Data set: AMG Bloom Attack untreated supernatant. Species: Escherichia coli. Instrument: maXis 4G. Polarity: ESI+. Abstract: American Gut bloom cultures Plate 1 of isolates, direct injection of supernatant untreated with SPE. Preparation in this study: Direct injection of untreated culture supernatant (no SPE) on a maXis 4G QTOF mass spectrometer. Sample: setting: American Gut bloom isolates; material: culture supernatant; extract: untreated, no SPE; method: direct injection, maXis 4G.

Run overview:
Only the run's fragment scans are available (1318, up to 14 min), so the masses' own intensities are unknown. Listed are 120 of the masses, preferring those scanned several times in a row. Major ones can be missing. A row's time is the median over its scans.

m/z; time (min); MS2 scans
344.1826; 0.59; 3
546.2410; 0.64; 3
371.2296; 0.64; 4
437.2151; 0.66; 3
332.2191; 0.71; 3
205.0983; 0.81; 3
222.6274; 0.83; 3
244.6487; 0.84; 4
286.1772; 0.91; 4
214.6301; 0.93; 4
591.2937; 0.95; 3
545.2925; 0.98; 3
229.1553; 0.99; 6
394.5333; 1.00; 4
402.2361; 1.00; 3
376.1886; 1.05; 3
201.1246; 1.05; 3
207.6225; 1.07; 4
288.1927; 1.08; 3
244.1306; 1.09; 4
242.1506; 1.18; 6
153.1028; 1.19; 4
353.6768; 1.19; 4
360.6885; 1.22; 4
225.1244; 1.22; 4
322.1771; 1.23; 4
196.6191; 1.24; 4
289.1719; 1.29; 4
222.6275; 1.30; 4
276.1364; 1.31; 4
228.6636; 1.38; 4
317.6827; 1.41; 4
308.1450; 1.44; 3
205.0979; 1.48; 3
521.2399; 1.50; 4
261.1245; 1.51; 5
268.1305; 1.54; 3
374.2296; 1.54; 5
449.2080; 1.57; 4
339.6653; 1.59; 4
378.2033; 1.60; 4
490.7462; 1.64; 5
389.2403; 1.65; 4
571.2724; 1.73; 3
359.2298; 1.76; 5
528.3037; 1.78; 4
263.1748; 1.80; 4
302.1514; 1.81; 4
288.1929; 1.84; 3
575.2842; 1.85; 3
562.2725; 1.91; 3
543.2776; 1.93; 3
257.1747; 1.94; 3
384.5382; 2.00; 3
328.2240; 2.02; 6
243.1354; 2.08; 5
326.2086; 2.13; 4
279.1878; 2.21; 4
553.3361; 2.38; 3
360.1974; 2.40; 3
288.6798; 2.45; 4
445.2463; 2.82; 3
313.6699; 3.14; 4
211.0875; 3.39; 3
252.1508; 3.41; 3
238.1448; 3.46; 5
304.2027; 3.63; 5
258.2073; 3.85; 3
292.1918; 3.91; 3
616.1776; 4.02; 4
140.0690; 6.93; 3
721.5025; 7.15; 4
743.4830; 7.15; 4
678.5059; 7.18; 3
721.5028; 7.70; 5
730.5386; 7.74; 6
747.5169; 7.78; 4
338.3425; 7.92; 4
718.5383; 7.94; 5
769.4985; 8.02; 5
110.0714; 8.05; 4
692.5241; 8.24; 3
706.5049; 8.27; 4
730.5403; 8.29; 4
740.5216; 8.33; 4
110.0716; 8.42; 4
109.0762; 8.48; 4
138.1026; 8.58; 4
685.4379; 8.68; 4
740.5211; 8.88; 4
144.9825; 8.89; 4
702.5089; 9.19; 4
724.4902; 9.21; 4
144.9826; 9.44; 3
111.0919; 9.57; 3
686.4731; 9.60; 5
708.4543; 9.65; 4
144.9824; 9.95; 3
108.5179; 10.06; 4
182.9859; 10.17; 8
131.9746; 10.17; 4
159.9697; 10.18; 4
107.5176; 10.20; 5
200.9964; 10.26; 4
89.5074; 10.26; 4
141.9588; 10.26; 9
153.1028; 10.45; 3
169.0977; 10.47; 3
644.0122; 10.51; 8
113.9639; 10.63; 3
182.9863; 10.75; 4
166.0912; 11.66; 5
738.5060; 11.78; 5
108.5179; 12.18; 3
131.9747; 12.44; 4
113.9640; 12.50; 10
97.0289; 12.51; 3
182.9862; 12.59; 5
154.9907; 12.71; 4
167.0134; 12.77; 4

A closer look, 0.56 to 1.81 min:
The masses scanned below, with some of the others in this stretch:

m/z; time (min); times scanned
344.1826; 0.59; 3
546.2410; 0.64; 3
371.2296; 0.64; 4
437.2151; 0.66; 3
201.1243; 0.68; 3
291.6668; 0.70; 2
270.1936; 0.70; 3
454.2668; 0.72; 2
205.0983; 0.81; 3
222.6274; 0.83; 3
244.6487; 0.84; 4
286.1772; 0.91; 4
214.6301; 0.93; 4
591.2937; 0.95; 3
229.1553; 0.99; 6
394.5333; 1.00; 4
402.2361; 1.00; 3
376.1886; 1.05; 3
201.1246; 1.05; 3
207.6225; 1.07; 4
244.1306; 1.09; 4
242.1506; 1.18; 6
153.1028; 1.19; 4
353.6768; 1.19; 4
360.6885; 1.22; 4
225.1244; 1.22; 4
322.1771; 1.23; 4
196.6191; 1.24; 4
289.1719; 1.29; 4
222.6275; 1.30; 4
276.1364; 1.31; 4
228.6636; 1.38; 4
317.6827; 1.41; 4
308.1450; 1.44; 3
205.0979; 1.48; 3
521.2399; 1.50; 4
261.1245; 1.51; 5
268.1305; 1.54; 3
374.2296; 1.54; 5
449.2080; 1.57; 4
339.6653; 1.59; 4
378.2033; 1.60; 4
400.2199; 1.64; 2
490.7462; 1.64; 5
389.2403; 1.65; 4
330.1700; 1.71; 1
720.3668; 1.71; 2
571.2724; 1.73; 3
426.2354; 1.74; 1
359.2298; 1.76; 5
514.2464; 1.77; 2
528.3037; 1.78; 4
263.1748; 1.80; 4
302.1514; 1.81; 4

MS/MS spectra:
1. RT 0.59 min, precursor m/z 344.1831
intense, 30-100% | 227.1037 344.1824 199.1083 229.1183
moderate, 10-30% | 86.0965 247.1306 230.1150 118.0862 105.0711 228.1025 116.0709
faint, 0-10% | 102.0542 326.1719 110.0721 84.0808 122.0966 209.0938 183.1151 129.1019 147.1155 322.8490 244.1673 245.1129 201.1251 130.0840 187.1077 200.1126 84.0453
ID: Tentatively Pro-Glu-Val, CC(C)C(NC(=O)C(CCC(=O)O)NC(=O)C1CCCN1)C(=O)O or a related isomer (C15H25N3O6, [M+H]+).
Assigned peaks: 84.0453: C4H6NO+; 84.0808: C5H10N+; 86.0965: C5H12N+; 102.0542: C4H8NO2+; 110.0721: C5H8N3+; 116.0709: C5H10NO2+; 118.0862: C5H12NO2+; 122.0966: C8H12N+; 129.1019: C6H13N2O+; 187.1077: C8H15N2O3+ (C7H11NO3 lost); 199.1083: C9H15N2O3+ (C6H11NO3 lost); 227.1037: C10H15N2O4+ (C5H11NO2 lost); 228.1025: C14H14NO2+; 229.1183: C10H17N2O4+ (C5H9NO2 lost); 245.1129: C10H17N2O5+ (C5H9NO lost); 247.1306: C10H19N2O5+ (C5H7NO lost); 326.1719: C15H24N3O5+ (H2O lost); 344.1824: C15H26N3O6+ precursor

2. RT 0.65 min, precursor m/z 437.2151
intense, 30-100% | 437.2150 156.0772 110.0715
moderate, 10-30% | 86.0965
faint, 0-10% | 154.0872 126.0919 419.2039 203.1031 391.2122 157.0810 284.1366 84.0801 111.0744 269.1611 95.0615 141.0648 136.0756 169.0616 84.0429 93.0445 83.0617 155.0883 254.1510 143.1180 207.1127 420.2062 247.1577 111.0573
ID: C19H29N6O6+; most likely C19H30N6O7 as [M+H-H2O]+. No structure assigned. A better scan would help confirm this.
Assigned peaks: 84.0801: C5H10N+; 86.0965: C5H12N+; 110.0715: C5H8N3+; 126.0919: C7H12NO+; 154.0872: C8H12NO2+; 156.0772: C6H10N3O2+; 284.1366: C11H18N5O4+ (C8H11NO2 lost); 419.2039: C19H27N6O5+ (H2O lost); 437.2150: C19H29N6O6+ precursor
Candidates for C19H30N6O7 [M+H-H2O]+, with the chance of each: CCC(C)C(NC(=O)CNC(=O)C(N)CCC(=O)O)C(=O)NC(Cc1cnc[nH]1)C(=O)O (in silico) (11%); none of these (89%)

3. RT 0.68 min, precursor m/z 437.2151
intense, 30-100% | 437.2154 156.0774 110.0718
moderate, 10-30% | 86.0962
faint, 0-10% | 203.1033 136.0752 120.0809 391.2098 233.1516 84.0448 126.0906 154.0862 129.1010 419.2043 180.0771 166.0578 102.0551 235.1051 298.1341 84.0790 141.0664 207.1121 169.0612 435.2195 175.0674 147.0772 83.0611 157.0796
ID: C19H29N6O6+; most likely C19H30N6O7 as [M+H-H2O]+. No structure assigned. A better scan would help confirm this.
Assigned peaks: 83.0611: C4H7N2+; 84.0448: C4H6NO+; 86.0962: C5H12N+; 102.0551: C4H8NO2+; 110.0718: C5H8N3+; 120.0809: C8H10N+; 126.0906: C7H12NO+; 136.0752: C8H10NO+; 141.0664: C6H9N2O2+; 147.0772: C5H11N2O3+; 154.0862: C8H12NO2+; 156.0774: C6H10N3O2+; 169.0612: C7H9N2O3+; 180.0771: C8H10N3O2+; 207.1121: C11H15N2O2+; 233.1516: C11H17N6+; 391.2098: C18H27N6O4+ (CH2O2 lost); 419.2043: C19H27N6O5+ (H2O lost); 437.2154: C19H29N6O6+ precursor
Candidates for C19H30N6O7 [M+H-H2O]+, with the chance of each: CCC(C)C(NC(=O)CNC(=O)C(N)CCC(=O)O)C(=O)NC(Cc1cnc[nH]1)C(=O)O (in silico) (11%); none of these (89%)

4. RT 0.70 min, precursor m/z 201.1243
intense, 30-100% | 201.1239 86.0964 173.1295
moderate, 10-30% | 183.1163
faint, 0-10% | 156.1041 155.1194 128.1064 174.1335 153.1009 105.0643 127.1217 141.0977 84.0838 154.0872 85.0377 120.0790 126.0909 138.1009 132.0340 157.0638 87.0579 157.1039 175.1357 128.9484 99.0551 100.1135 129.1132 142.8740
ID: C9H17N2O3+; most likely C9H16N2O3 as [M+H]+. No structure assigned. A better scan would help confirm this.
Assigned peaks: 86.0964: C5H12N+ (C4H5NO3 lost); 128.1064: C7H14NO+ (C2H3NO2 lost); 154.0872: C8H12NO2+ (CH5NO lost); 173.1295: C8H17N2O2+ (CO lost); 201.1239: C9H17N2O3+ precursor
Candidates, with the chance of each: CC(C)CC1N=C(O)C(CO)N=C1O as [M+H]+ (11%); Cyclo-(Ile-Ser), CCC(C)C1NC(=O)C(CO)NC1=O as [M+H]+ (4%); Serylleucine, CC(C)CC(NC(=O)C(N)CO)C(=O)O as [M+H-H2O]+ (3%); none of these (82%)

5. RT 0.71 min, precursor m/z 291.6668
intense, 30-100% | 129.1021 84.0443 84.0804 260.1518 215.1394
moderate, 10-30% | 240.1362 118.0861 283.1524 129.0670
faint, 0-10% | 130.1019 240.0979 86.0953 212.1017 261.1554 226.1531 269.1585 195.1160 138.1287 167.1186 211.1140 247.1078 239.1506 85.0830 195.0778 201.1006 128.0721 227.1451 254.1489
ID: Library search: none. Formula: undetermined. Small ions: 84.0804 C5H10N+, 84.0443 C4H6NO+. Possible markers: 84.0804 (lysine or pipecolate immonium), 84.0443 (glutamate or glutamine fragment).

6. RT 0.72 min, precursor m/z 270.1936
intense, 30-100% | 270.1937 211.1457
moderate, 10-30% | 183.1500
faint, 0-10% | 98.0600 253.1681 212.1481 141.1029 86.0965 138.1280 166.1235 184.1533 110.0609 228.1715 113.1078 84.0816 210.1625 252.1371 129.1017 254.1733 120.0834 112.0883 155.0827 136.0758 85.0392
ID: C12H24N5O2+; most likely C12H23N5O2 as [M+H]+. No structure assigned.

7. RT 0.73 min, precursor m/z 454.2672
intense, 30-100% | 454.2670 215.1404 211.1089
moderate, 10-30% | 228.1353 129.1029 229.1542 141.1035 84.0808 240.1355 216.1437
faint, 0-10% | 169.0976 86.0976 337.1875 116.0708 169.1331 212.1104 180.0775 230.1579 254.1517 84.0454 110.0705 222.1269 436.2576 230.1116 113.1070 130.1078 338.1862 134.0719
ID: C21H36N5O6+; most likely C21H35N5O6 as [M+H]+. No structure assigned.
Assigned peaks: 84.0808: C5H10N+; 116.0708: C5H10NO2+; 129.1029: C6H13N2O+; 169.0976: C8H13N2O2+; 169.1331: C9H17N2O+; 211.1089: C10H15N2O3+; 215.1404: C10H19N2O3+; 228.1353: C10H18N3O3+; 229.1542: C11H21N2O3+; 337.1875: C16H25N4O4+ (C5H11NO2 lost); 454.2670: C21H36N5O6+ precursor
Candidates for C21H35N5O6 [M+H]+, with the chance of each: CC(C)C(NC(=O)C1CCCN1C(=O)C(CCCCN)NC(=O)C1CCC(=O)N1)C(=O)O (in silico) (10%); none of these (90%)

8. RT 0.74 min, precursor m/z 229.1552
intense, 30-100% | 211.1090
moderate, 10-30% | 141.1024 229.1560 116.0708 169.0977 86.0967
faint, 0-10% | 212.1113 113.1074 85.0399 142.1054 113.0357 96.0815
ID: The ion is C11H21N2O3+. Possibly formed in the source. Some main peaks are unassigned, so the spectrum may be mixed.

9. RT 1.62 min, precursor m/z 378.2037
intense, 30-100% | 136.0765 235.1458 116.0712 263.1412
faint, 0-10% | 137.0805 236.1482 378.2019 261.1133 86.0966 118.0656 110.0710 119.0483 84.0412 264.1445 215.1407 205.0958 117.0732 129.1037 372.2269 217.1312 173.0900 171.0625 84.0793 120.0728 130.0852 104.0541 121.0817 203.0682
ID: C19H28N3O5+; most likely C19H27N3O5 as [M+H]+. No structure assigned. Class: Carboxylic acids and derivatives.
Assigned peaks: 86.0966: C5H12N+; 110.0710: C5H8N3+; 116.0712: C5H10NO2+; 118.0656: C8H8N+; 119.0483: C8H7O+; 136.0765: C8H10NO+; 235.1458: C13H19N2O2+ (C6H9NO3 lost); 261.1133: C15H17O4+ (C4H11N3O lost); 263.1412: C17H17N3+•; 378.2019: C19H28N3O5+ precursor
Candidates for C19H27N3O5 [M+H]+, with the chance of each: Val-Tyr-Pro, CC(C)C(N)C(=O)NC(Cc1ccc(O)cc1)C(=O)N1CCCC1C(=O)O (27%); Tyr-Val-Pro, CC(C)C(NC(=O)C(N)Cc1ccc(O)cc1)C(=O)N1CCCC1C(=O)O (20%); none of these (53%)

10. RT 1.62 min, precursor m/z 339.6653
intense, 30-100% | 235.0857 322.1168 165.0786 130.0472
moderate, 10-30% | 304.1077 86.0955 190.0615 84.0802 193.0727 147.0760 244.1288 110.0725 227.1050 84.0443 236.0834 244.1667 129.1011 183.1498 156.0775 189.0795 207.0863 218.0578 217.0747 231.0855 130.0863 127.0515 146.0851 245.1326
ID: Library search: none. Formula: undetermined. Small ions: 86.0955 C5H12N+, 84.0802 C5H10N+, 84.0443 C4H6NO+. Possible markers: 86.0955 (leucine or isoleucine immonium), 84.0802 (lysine or pipecolate immonium), 84.0443 (glutamate or glutamine fragment).

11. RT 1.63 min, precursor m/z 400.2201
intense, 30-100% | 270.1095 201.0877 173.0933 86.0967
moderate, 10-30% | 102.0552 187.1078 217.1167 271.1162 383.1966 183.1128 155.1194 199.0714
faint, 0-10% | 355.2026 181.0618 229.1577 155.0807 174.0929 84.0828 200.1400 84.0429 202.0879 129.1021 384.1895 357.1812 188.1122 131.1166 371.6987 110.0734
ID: C17H30N5O6+; most likely C17H29N5O6 as [M+H]+. No structure assigned.
Assigned peaks: 86.0967: C5H12N+; 102.0552: C4H8NO2+; 155.0807: C7H11N2O2+; 173.0933: C7H13N2O3+; 181.0618: C8H9N2O3+; 183.1128: C9H15N2O2+; 187.1078: C8H15N2O3+; 199.0714: C8H11N2O4+; 200.1400: C9H18N3O2+; 201.0877: C8H13N2O4+ (C9H17N3O2 lost); 270.1095: C11H16N3O5+ (C6H14N2O lost)

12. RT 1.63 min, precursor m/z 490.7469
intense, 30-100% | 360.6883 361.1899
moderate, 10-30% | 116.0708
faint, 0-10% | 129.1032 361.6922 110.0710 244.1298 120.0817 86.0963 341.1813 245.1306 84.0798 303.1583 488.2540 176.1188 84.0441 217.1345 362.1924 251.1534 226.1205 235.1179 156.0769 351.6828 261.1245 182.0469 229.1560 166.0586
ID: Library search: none. Formula: undetermined. Small ions: 129.1032 C6H13N2O+, 116.0708 C5H10NO2+, 110.0710 C5H8N3+.

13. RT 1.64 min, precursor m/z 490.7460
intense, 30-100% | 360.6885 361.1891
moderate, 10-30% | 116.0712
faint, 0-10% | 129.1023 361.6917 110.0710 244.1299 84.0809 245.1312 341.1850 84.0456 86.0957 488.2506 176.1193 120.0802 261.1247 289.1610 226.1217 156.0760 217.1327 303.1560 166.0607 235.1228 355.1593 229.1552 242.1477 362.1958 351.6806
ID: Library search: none. Formula: undetermined. Small ions: 116.0712 C5H10NO2+, 110.0710 C5H8N3+.

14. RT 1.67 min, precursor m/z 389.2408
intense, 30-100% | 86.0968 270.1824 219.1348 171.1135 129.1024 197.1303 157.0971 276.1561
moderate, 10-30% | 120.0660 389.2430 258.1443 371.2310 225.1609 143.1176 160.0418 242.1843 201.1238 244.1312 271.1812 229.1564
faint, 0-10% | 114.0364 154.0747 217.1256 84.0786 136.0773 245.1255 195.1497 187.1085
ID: Best ion formula, uncertain: C17H33N4O6+.
Assigned peaks: 86.0968: C5H12N+; 120.0660: C4H10NO3+; 129.1024: C6H13N2O+; 143.1176: C7H15N2O+; 157.0971: C7H13N2O2+; 171.1135: C8H15N2O2+; 187.1085: C8H15N2O3+; 195.1497: C11H19N2O+ (C6H14N2O5 lost); 201.1238: C9H17N2O3+ (C8H16N2O3 lost); 219.1348: C9H19N2O4+ (C8H14N2O2 lost); 225.1609: C12H21N2O2+ (C5H12N2O4 lost); 229.1564: C14H19N3+•; 245.1255: C9H17N4O4+ (C8H16O2 lost); 258.1443: C11H20N3O4+ (C6H13NO2 lost); 270.1824: C13H24N3O3+ (C4H9NO3 lost); 276.1561: C11H22N3O5+ (C6H11NO lost); 371.2310: C17H31N4O5+ (H2O lost); 389.2430: C17H33N4O6+ precursor
Candidates for C17H32N4O6 [M+H]+, with the chance of each: CC(C)CC(N)C(=O)NCC(=O)NC(C(=O)NC(C(=O)O)C(C)O)C(C)C (in silico) (6%); CC(N)C(=O)NC(C(=O)NC(C(=O)NC(C(=O)O)C(C)O)C(C)C)C(C)C (4%); CCC(C)C(N)C(=O)NCC(=O)NC(C(=O)NC(C(=O)O)C(C)O)C(C)C (in silico) (3%); none of these (87%)

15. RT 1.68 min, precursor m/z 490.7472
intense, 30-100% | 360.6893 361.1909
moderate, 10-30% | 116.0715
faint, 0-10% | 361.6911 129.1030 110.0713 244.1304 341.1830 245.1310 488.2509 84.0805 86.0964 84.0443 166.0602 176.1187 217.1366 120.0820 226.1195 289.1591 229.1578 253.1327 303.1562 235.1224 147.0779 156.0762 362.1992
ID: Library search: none. Formula: undetermined. Small ions: 129.1030 C6H13N2O+, 116.0715 C5H10NO2+.

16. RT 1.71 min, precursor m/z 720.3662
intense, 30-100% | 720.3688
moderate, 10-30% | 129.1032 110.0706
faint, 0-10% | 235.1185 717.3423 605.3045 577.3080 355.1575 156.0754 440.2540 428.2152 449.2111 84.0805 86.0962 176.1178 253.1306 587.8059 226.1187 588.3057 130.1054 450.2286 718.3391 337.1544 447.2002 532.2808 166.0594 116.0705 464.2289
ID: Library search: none. Formula: undetermined. Small ions: 129.1032 C6H13N2O+, 116.0705 C5H10NO2+, 110.0706 C5H8N3+, 86.0962 C5H12N+, 84.0805 C5H10N+. Possible markers: 110.0706 (histidine immonium), 86.0962 (leucine or isoleucine immonium), 84.0805 (lysine or pipecolate immonium).

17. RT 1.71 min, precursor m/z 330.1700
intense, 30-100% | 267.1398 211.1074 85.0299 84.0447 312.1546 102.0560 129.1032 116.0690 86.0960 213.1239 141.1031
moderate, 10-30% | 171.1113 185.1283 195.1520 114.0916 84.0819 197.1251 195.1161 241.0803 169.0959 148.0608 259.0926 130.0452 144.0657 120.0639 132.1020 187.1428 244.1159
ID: Best ion formula, uncertain: C19H24NO4+. Some main peaks are unassigned, so the spectrum may be mixed.

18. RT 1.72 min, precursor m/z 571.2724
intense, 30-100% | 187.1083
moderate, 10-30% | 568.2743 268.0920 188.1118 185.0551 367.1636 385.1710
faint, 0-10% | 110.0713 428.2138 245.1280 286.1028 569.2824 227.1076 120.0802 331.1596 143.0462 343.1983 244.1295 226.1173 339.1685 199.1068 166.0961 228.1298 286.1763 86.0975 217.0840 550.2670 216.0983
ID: C24H39N6O10+; most likely C24H38N6O10 as [M+H]+. No structure assigned. A better scan would help confirm this.
Assigned peaks: 110.0713: C5H8N3+; 120.0802: C8H10N+; 143.0462: C5H7N2O3+; 185.0551: C7H9N2O4+; 187.1083: C8H15N2O3+; 227.1076: C15H15O2+; 244.1295: C10H18N3O4+; 245.1280: C14H17N2O2+; 268.0920: C11H14N3O5+; 286.1028: C11H16N3O6+; 385.1710: C16H25N4O7+ (C8H14N2O3 lost); 428.2138: C18H30N5O7+ (C6H9NO3 lost)

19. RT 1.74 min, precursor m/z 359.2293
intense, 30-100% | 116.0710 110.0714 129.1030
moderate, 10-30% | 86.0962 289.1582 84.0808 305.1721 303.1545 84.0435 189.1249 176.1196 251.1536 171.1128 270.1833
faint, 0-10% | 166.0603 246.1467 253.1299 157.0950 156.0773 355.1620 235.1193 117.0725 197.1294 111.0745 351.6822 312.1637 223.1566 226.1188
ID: C16H31N4O5+; most likely C16H30N4O5 as [M+H]+. No structure assigned. A better scan would help confirm this.
Assigned peaks: 84.0435: C4H6NO+; 84.0808: C5H10N+; 86.0962: C5H12N+; 110.0714: C5H8N3+; 116.0710: C5H10NO2+; 129.1030: C6H13N2O+; 156.0773: C6H10N3O2+; 166.0603: C7H8N3O2+; 171.1128: C8H15N2O2+ (C8H16N2O3 lost); 176.1196: C12H16O+•; 197.1294: C10H17N2O2+ (C6H14N2O3 lost); 226.1188: C10H16N3O3+ (C6H15NO2 lost); 305.1721: C16H23N3O3+•

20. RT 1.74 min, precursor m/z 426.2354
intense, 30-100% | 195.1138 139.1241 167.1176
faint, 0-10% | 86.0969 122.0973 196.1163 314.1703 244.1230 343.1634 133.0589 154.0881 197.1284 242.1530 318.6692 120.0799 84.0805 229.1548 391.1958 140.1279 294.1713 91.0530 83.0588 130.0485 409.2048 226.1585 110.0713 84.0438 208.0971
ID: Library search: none. Formula: undetermined. Small ions: 139.1241 C8H15N2+, 122.0973 C8H12N+, 86.0969 C5H12N+.

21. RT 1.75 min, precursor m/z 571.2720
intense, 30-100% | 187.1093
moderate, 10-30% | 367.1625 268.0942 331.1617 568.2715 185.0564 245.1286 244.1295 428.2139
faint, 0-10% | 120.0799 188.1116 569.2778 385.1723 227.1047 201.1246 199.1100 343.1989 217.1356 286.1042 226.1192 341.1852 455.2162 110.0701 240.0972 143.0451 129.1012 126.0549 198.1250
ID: Best ion formula, uncertain: C24H39N6O10+. A better scan would help confirm this.
Assigned peaks: 120.0799: C8H10N+; 143.0451: C5H7N2O3+; 187.1093: C11H13N3+•; 201.1246: C9H17N2O3+; 226.1192: C10H16N3O3+; 227.1047: C11H11N6+; 240.0972: C10H14N3O4+; 244.1295: C10H18N3O4+; 245.1286: C14H17N2O2+; 286.1042: C11H16N3O6+; 341.1852: C20H25N2O3+; 343.1989: C15H27N4O5+; 385.1723: C16H25N4O7+ (C8H14N2O3 lost); 428.2139: C18H30N5O7+ (C6H9NO3 lost)

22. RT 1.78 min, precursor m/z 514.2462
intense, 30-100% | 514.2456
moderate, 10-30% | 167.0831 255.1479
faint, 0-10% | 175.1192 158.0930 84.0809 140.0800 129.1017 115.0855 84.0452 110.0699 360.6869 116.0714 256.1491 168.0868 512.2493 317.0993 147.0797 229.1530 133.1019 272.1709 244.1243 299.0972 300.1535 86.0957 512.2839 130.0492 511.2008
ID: C21H36N7O6S+; most likely C21H35N7O6S as [M+H]+. No structure assigned.
Assigned peaks: 84.0452: C4H6NO+; 84.0809: C5H10N+; 86.0957: C5H12N+; 116.0714: C5H10NO2+; 129.1017: C6H13N2O+; 130.0492: C5H8NO3+; 133.1019: C10H13+; 147.0797: C10H11O+; 158.0930: C6H12N3O2+; 175.1192: C6H15N4O2+; 272.1709: C11H22N5O3+; 300.1535: C17H22N3S+; 514.2456: C21H36N7O6S+ precursor
Candidates for C21H35N7O6S [M+H]+, with the chance of each: CSCCC(NC(=O)C1CCC(=O)N1)C(=O)N1CCCC1C(=O)NC(CCCNC(=N)N)C(=O)O (in silico) (10%); none of these (90%)

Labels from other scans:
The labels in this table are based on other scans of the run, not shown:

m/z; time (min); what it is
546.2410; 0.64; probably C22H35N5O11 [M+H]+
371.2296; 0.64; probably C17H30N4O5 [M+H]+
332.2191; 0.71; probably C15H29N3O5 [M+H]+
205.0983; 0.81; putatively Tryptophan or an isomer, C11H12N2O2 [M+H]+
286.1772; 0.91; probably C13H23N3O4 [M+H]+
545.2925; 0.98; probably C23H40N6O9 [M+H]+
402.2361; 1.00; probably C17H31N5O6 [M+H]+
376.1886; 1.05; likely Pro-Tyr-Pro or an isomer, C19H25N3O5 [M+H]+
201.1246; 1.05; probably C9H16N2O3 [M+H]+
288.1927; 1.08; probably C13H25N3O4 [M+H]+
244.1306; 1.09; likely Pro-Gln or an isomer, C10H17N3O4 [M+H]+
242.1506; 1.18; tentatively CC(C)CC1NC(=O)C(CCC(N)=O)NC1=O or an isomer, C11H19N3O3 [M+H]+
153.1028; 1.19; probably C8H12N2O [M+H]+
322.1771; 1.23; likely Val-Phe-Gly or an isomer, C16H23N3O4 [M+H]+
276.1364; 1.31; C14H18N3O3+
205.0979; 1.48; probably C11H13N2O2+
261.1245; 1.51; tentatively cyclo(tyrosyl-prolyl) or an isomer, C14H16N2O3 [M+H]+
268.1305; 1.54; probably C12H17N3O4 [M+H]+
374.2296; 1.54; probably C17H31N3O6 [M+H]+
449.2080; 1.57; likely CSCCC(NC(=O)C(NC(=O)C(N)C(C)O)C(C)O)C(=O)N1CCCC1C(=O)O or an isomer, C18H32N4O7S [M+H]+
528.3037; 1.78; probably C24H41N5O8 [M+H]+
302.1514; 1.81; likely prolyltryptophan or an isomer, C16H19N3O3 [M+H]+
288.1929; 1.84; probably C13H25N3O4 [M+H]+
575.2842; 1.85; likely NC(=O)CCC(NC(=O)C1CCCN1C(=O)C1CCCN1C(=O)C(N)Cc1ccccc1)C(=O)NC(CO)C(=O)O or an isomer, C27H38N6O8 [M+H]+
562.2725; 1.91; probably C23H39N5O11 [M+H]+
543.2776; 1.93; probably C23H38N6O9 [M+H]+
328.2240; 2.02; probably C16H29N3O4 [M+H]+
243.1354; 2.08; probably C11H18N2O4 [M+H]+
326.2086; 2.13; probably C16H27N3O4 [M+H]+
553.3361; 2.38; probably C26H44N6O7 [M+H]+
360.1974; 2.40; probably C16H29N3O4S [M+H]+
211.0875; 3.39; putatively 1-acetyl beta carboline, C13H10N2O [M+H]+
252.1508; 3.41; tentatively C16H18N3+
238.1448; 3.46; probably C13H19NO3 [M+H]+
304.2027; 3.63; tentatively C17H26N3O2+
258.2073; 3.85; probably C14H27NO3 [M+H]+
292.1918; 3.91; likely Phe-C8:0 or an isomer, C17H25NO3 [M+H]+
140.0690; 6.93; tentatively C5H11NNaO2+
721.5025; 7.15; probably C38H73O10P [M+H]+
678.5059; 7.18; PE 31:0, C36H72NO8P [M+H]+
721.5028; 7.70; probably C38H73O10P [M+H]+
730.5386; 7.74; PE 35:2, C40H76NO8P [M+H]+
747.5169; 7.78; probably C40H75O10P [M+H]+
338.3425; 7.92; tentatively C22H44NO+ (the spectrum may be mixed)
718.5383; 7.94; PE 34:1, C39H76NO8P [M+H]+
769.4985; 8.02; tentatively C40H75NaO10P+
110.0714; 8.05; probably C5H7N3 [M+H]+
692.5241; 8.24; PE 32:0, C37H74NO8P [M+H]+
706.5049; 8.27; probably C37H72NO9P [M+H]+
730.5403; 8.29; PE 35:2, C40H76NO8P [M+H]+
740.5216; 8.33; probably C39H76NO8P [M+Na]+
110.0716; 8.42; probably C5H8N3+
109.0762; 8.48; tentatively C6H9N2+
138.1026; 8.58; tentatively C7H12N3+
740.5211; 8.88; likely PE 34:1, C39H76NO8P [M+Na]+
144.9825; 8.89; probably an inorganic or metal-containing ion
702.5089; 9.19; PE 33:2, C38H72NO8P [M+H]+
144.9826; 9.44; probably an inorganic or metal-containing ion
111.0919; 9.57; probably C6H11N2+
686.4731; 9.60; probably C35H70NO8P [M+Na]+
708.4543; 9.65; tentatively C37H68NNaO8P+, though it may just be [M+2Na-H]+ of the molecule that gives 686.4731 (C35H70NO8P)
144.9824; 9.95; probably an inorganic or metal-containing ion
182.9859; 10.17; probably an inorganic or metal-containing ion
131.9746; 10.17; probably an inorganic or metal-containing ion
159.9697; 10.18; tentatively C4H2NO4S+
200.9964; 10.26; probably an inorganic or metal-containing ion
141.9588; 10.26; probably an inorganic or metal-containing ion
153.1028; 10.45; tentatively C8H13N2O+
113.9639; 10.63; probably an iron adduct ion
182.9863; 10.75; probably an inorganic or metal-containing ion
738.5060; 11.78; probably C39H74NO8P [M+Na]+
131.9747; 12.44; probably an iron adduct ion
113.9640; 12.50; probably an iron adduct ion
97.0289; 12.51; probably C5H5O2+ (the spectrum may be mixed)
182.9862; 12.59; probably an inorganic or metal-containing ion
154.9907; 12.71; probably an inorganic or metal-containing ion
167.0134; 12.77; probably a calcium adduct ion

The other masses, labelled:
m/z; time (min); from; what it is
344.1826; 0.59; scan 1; tentatively Pro-Glu-Val or an isomer, C15H25N3O6 [M+H]+
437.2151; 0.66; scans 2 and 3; probably C19H30N6O7 [M+H-H2O]+
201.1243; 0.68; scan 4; probably C9H16N2O3 [M+H]+
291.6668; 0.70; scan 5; not assigned
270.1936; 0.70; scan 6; probably C12H23N5O2 [M+H]+
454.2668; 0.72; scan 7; probably C21H35N5O6 [M+H]+
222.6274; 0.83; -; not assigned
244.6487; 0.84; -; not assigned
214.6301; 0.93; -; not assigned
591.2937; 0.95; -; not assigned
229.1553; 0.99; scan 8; probably C11H21N2O3+ (the spectrum may be mixed)
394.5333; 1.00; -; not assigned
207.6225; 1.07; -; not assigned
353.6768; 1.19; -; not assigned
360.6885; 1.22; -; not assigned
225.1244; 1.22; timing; probably [M+H-NH3]+ of the molecule that gives 242.1506 (tentatively CC(C)CC1NC(=O)C(CCC(N)=O)NC1=O or an isomer)
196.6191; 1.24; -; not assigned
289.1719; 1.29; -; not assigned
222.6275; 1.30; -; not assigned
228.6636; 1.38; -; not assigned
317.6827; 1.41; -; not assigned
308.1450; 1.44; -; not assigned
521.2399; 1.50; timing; probably [2M+H]+ of the molecule that gives 261.1245 (tentatively cyclo(tyrosyl-prolyl) or an isomer)
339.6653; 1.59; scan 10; not assigned
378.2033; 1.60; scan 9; probably C19H27N3O5 [M+H]+
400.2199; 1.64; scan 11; probably C17H29N5O6 [M+H]+
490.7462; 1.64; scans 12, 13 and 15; not assigned
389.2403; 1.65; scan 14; tentatively C17H33N4O6+
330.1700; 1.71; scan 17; tentatively C19H24NO4+ (the spectrum may be mixed)
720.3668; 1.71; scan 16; not assigned
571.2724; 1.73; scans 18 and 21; probably C24H38N6O10 [M+H]+
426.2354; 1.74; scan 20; not assigned
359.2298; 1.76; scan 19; probably C16H30N4O5 [M+H]+
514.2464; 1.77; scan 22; probably C21H35N7O6S [M+H]+
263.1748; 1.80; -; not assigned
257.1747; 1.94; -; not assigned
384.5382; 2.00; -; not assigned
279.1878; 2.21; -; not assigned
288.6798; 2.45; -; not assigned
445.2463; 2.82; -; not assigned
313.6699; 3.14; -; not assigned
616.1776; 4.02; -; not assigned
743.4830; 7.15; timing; probably [M+Na]+ of the molecule that gives 721.5025 (C38H73O10P)
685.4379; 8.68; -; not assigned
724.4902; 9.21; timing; probably [M+Na]+ of the molecule that gives 702.5089 (PE 33:2)
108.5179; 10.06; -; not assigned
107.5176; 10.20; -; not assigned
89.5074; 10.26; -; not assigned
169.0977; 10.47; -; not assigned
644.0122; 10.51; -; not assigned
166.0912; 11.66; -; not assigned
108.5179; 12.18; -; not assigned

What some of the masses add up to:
- At 1.18 min, 2 masses probably come from one molecule, tentatively CC(C)CC1NC(=O)C(CCC(N)=O)NC1=O or an isomer (C11H19N3O3): 242.1506 [M+H]+ and 225.1244 [M+H-NH3]+.
- At 1.51 min, 2 masses probably come from one molecule, tentatively cyclo(tyrosyl-prolyl) or an isomer (C14H16N2O3): 261.1245 [M+H]+ and 521.2399 [2M+H]+.
- At 7.15 min, 2 masses probably come from one molecule, C38H73O10P: 721.5025 [M+H]+ and 743.4830 [M+Na]+.
- At 9.19 min, 2 masses probably come from one molecule, PE 33:2 (C38H72NO8P): 702.5089 [M+H]+ and 724.4902 [M+Na]+.